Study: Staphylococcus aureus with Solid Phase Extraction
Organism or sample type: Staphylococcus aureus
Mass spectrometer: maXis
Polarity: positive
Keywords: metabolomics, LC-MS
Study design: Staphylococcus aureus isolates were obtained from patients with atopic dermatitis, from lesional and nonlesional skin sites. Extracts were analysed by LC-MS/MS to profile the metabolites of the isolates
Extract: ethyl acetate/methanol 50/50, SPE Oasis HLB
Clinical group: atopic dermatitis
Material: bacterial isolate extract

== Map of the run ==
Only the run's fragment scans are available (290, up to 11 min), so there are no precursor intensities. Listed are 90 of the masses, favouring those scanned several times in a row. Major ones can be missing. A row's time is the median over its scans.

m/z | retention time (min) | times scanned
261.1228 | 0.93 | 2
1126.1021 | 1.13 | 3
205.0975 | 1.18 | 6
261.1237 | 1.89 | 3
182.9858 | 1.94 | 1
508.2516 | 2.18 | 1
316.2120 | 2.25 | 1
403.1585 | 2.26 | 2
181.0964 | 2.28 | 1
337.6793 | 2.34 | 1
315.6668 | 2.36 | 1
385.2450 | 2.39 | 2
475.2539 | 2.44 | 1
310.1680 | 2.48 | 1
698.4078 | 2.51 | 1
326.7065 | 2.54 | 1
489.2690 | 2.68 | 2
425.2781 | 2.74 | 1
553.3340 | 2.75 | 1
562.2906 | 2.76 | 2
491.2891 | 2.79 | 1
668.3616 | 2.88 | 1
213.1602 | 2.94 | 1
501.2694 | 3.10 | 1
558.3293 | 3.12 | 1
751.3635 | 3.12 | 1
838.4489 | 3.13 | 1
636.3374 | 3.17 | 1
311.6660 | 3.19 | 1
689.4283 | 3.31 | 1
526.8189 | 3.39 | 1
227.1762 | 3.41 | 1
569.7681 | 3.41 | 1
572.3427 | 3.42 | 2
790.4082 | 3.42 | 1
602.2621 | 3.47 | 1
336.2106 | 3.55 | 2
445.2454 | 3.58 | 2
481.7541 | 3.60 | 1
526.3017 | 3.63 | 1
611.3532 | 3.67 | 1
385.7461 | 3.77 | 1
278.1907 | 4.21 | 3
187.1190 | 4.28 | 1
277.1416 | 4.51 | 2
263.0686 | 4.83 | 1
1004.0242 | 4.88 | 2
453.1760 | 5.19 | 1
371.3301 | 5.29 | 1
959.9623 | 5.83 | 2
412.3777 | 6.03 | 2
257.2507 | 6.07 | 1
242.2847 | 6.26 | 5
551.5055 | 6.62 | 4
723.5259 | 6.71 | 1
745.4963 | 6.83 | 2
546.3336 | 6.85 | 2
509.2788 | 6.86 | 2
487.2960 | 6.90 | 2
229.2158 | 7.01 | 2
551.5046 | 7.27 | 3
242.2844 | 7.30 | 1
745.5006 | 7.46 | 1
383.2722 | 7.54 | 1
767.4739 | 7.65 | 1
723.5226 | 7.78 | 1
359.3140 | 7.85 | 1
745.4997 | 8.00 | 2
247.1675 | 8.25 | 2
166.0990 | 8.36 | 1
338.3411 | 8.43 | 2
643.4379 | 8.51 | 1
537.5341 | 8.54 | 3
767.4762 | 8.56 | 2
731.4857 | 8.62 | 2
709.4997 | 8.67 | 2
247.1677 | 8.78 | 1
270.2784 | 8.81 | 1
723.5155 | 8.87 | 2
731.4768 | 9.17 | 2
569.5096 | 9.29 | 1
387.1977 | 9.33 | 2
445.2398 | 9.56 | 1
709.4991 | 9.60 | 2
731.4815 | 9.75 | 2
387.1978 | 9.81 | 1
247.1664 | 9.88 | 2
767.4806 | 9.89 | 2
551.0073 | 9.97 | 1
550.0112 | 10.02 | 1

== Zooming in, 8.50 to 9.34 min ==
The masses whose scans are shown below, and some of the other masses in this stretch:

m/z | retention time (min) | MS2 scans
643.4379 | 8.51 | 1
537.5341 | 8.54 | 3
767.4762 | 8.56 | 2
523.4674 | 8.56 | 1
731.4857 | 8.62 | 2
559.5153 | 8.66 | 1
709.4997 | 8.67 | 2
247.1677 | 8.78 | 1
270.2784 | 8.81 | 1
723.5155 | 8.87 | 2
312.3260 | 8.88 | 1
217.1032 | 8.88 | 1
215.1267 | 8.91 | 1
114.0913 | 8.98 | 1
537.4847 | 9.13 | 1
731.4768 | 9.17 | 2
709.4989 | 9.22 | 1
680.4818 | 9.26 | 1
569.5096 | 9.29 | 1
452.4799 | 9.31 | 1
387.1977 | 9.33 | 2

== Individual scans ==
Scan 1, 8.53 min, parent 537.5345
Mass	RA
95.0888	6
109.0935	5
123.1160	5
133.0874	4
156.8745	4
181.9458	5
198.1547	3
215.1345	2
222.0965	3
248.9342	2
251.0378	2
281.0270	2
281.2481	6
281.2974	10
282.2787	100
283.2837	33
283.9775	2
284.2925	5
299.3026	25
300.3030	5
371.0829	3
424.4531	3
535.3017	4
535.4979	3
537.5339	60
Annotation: Tentatively N-[2-(hexadecanoylamino)ethyl]hexadecanamide, CCCCCCCCCCCCCCCC(=O)NCCNC(=O)CCCCCCCCCCCCCCC or a related isomer (C34H68N2O2, [M+H]+). Class: Fatty Acyls.
Peak assignments: 123.1160: C9H15+; 281.2481: C18H33O2+; 282.2787: C18H36NO+; 284.2925: C18H38NO+; 299.3026: C18H39N2O+; 537.5339: precursor

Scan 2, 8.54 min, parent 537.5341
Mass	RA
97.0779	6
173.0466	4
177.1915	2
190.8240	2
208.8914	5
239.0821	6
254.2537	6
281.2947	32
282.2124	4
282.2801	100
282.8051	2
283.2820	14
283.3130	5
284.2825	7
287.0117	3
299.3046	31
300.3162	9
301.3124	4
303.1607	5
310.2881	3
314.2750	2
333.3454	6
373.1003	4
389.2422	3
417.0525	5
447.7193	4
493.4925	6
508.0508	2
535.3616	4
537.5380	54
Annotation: Tentatively N-[2-(hexadecanoylamino)ethyl]hexadecanamide, CCCCCCCCCCCCCCCC(=O)NCCNC(=O)CCCCCCCCCCCCCCC or a related isomer (C34H68N2O2, [M+H]+). Class: Fatty Acyls.
Peak assignments: 281.2947: C18H37N2+; 282.2801: C18H36NO+; 299.3046: C18H39N2O+; 301.3124: C19H41O2+; 493.4925: C33H65O2+; 537.5380: precursor

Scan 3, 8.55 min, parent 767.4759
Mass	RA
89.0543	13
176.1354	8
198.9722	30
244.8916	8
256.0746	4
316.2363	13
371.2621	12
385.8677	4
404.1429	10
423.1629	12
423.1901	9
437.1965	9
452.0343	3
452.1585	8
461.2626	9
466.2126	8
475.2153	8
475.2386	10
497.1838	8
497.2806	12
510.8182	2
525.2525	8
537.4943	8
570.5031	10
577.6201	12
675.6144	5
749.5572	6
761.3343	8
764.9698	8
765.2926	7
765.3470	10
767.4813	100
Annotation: Best ion formula, uncertain: C40H73NaO10P+. This scan alone may not settle the call.

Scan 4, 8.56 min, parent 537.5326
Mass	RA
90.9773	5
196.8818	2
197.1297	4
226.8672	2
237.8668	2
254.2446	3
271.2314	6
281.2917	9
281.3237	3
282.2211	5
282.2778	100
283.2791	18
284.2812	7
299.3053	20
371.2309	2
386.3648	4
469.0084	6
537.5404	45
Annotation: Tentatively N-[2-(hexadecanoylamino)ethyl]hexadecanamide, CCCCCCCCCCCCCCCC(=O)NCCNC(=O)CCCCCCCCCCCCCCC or a related isomer (C34H68N2O2, [M+H]+). Class: Fatty Acyls.
Peak assignments: 281.2917: C18H37N2+; 282.2778: C18H36NO+; 299.3053: C18H39N2O+

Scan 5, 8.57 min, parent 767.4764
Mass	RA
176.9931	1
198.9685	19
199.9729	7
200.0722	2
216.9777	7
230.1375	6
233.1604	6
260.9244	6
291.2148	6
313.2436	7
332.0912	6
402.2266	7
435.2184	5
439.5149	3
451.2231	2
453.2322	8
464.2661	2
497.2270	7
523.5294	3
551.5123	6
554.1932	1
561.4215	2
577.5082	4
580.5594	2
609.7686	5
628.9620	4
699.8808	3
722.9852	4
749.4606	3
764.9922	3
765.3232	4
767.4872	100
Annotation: Best ion formula, uncertain: C40H73NaO10P+. This scan alone may not settle the call.

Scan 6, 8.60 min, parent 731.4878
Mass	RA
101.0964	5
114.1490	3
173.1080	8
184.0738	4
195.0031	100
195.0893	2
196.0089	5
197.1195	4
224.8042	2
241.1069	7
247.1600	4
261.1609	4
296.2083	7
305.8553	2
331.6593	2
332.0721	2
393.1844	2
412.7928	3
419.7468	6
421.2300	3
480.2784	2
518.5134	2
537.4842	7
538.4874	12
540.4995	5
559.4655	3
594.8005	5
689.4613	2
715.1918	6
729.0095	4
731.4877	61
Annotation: Best ion formula, uncertain: C37H73NaO10P+. This scan alone may not settle the call.
Peak assignments: 101.0964: C6H13O+; 241.1069: C12H17O5+; 731.4877: precursor

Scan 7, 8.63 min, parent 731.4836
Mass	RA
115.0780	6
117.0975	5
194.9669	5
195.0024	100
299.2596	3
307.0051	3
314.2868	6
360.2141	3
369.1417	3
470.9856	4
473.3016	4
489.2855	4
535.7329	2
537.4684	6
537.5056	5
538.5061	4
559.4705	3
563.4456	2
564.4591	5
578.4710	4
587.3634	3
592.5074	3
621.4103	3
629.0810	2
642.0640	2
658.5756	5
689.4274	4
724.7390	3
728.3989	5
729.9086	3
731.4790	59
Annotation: Best ion formula, uncertain: C37H73NaO10P+.
Peak assignments: 689.4274: C34H67NaO10P+; 731.4790: precursor

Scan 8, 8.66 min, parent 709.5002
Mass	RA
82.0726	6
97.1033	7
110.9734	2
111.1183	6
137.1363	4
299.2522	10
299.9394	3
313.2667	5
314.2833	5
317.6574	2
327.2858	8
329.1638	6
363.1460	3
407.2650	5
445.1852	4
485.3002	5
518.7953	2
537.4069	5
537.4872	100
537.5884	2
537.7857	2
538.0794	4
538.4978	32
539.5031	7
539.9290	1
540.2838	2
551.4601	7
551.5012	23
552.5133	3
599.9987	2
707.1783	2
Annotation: Likely formula C37H73O10P ([M+H]+, ion C37H74O10P+). Class: Glycerophospholipids.
Peak assignments: 327.2858: C20H39O3+; 537.4872: C34H65O4+; 551.5012: C35H67O4+

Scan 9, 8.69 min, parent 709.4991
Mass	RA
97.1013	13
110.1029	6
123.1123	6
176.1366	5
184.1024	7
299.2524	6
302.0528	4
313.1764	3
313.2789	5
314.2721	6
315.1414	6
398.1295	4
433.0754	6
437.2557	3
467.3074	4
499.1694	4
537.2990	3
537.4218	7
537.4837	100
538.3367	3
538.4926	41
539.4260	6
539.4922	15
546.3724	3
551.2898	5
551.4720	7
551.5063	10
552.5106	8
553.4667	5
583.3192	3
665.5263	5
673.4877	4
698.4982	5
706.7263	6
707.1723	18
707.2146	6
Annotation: Likely formula C37H73O10P ([M+H]+, ion C37H74O10P+). Class: Glycerophospholipids.
Peak assignments: 97.1013: C7H13+; 315.1414: C15H23O7+; 467.3074: C23H48O7P+; 537.4218: C29H62O6P+; 537.4837: C34H65O4+; 539.4260: C32H59O6+; 551.4720: C31H68O5P+; 551.5063: C35H67O4+; 553.4667: C34H66O3P+

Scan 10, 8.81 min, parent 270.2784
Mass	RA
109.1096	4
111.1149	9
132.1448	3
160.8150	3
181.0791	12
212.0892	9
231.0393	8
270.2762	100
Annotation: Best ion formula, uncertain: C17H36NO+. Possibly formed in the source.

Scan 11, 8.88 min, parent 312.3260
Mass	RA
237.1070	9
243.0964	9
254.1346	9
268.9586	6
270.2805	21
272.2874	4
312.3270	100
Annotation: Best ion formula, uncertain: C20H42NO+. This scan alone may not settle the call.

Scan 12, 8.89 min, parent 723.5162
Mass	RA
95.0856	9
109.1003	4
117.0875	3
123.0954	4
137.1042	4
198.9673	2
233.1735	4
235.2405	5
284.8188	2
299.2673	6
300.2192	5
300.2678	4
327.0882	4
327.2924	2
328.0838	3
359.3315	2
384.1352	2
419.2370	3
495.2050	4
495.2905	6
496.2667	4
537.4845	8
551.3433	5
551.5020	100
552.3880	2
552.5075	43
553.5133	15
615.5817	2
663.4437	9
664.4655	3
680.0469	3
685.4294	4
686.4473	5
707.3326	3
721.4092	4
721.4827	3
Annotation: Likely formula C38H75O10P ([M+H]+, ion C38H76O10P+). Class: Glycerophospholipids.
Peak assignments: 95.0856: C7H11+; 233.1735: C12H25O4+; 235.2405: C17H31+; 537.4845: C34H65O4+; 551.5020: C35H67O4+

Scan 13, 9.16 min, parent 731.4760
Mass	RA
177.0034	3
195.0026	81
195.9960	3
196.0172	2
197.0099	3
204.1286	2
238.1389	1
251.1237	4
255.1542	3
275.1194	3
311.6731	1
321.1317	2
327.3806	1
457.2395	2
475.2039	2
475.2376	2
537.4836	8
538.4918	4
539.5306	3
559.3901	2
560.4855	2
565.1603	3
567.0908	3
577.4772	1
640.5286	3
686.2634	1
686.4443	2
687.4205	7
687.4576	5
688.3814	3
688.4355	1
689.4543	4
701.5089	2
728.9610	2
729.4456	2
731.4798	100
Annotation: Best ion formula, uncertain: C37H73NaO10P+.
Peak assignments: 251.1237: C12H20NaO4+; 687.4205: C34H65NaO10P+; 731.4798: precursor

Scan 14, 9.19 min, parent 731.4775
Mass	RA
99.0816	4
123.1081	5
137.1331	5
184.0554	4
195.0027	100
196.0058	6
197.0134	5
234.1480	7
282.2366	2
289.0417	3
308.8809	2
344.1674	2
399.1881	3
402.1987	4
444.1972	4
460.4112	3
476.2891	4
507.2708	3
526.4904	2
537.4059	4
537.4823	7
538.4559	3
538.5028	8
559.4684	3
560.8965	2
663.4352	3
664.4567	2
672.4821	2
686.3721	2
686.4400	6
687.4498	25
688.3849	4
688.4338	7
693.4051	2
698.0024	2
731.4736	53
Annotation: Best ion formula, uncertain: C37H73NaO10P+.
Peak assignments: 99.0816: C6H11O+; 137.1331: C10H17+; 731.4736: precursor

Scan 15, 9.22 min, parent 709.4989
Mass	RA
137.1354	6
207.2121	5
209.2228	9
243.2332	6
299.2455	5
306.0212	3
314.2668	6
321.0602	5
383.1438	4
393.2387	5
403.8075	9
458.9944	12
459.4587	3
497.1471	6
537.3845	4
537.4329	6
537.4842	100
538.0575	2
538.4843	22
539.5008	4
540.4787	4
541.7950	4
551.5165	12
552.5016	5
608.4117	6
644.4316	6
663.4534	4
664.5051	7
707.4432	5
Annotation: Likely formula C37H73O10P ([M+H]+, ion C37H74O10P+). Class: Glycerophospholipids.
Peak assignments: 207.2121: C15H27+; 243.2332: C15H31O2+; 393.2387: C19H38O6P+; 537.3845: C28H58O7P+; 537.4842: C34H65O4+; 663.4534: C35H68O9P+

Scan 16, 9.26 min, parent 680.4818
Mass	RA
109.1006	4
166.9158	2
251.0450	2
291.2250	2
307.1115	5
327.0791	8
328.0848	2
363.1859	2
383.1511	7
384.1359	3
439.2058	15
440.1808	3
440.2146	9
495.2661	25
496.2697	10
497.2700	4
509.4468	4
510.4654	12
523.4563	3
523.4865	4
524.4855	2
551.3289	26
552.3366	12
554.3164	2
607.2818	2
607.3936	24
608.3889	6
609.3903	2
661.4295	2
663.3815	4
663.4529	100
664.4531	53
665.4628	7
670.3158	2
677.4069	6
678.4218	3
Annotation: Best ion formula, uncertain: C42H67NO4P+. Class: Organic phosphoric acids and derivatives.
Peak assignments: 439.2058: C26H32O4P+; 495.2661: C30H40O4P+; 510.4654: C35H60NO+; 551.3289: C34H48O4P+; 607.3936: C38H56O4P+; 608.3889: C37H55NO4P+; 663.4529: C42H64O4P+; 664.4531: C41H63NO4P+

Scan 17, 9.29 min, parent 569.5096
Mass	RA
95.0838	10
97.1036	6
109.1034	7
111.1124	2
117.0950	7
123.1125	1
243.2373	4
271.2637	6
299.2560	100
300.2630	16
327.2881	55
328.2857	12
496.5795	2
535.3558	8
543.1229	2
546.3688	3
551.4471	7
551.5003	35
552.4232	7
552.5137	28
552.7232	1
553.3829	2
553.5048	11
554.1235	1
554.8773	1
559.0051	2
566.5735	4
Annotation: Best ion formula, uncertain: C35H69O5+.
Peak assignments: 95.0838: C7H11+; 271.2637: C17H35O2+; 299.2560: C18H35O3+; 327.2881: C20H39O3+; 551.5003: C35H67O4+

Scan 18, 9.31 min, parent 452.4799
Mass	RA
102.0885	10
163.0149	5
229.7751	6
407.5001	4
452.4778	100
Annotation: Best ion formula, uncertain: C30H62NO+. This scan alone may not settle the call.

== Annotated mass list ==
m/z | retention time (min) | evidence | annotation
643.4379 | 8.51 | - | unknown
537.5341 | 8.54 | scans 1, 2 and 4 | tentatively N-[2-(hexadecanoylamino)ethyl]hexadecanamide or an isomer, C34H68N2O2 [M+H]+, usually a lab contaminant
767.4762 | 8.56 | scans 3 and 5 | tentatively C40H73NaO10P+
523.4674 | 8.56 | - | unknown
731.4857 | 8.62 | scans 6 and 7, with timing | probably [M+Na]+ of the molecule that gives 709.4997 (C37H73O10P)
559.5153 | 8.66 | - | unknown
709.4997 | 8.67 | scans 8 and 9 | probably C37H73O10P [M+H]+
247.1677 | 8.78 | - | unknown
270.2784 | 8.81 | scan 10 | tentatively C17H36NO+
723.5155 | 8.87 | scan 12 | probably C38H75O10P [M+H]+
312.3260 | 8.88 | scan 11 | tentatively C20H42NO+
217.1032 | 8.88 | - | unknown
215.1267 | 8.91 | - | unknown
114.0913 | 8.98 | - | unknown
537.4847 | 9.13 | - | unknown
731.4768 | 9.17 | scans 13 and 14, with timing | probably [M+Na]+ of the molecule that gives 709.4989 (C37H73O10P)
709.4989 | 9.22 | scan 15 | probably C37H73O10P [M+H]+
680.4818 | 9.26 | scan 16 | tentatively C42H67NO4P+
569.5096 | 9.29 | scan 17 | tentatively C35H69O5+
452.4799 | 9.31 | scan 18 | tentatively C30H62NO+
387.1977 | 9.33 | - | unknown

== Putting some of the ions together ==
- At 8.67 min, 2 masses probably come from one molecule, C37H73O10P: 709.4997 [M+H]+ and 731.4857 [M+Na]+.
- At 9.22 min, 2 masses probably come from one molecule, C37H73O10P: 709.4989 [M+H]+ and 731.4768 [M+Na]+.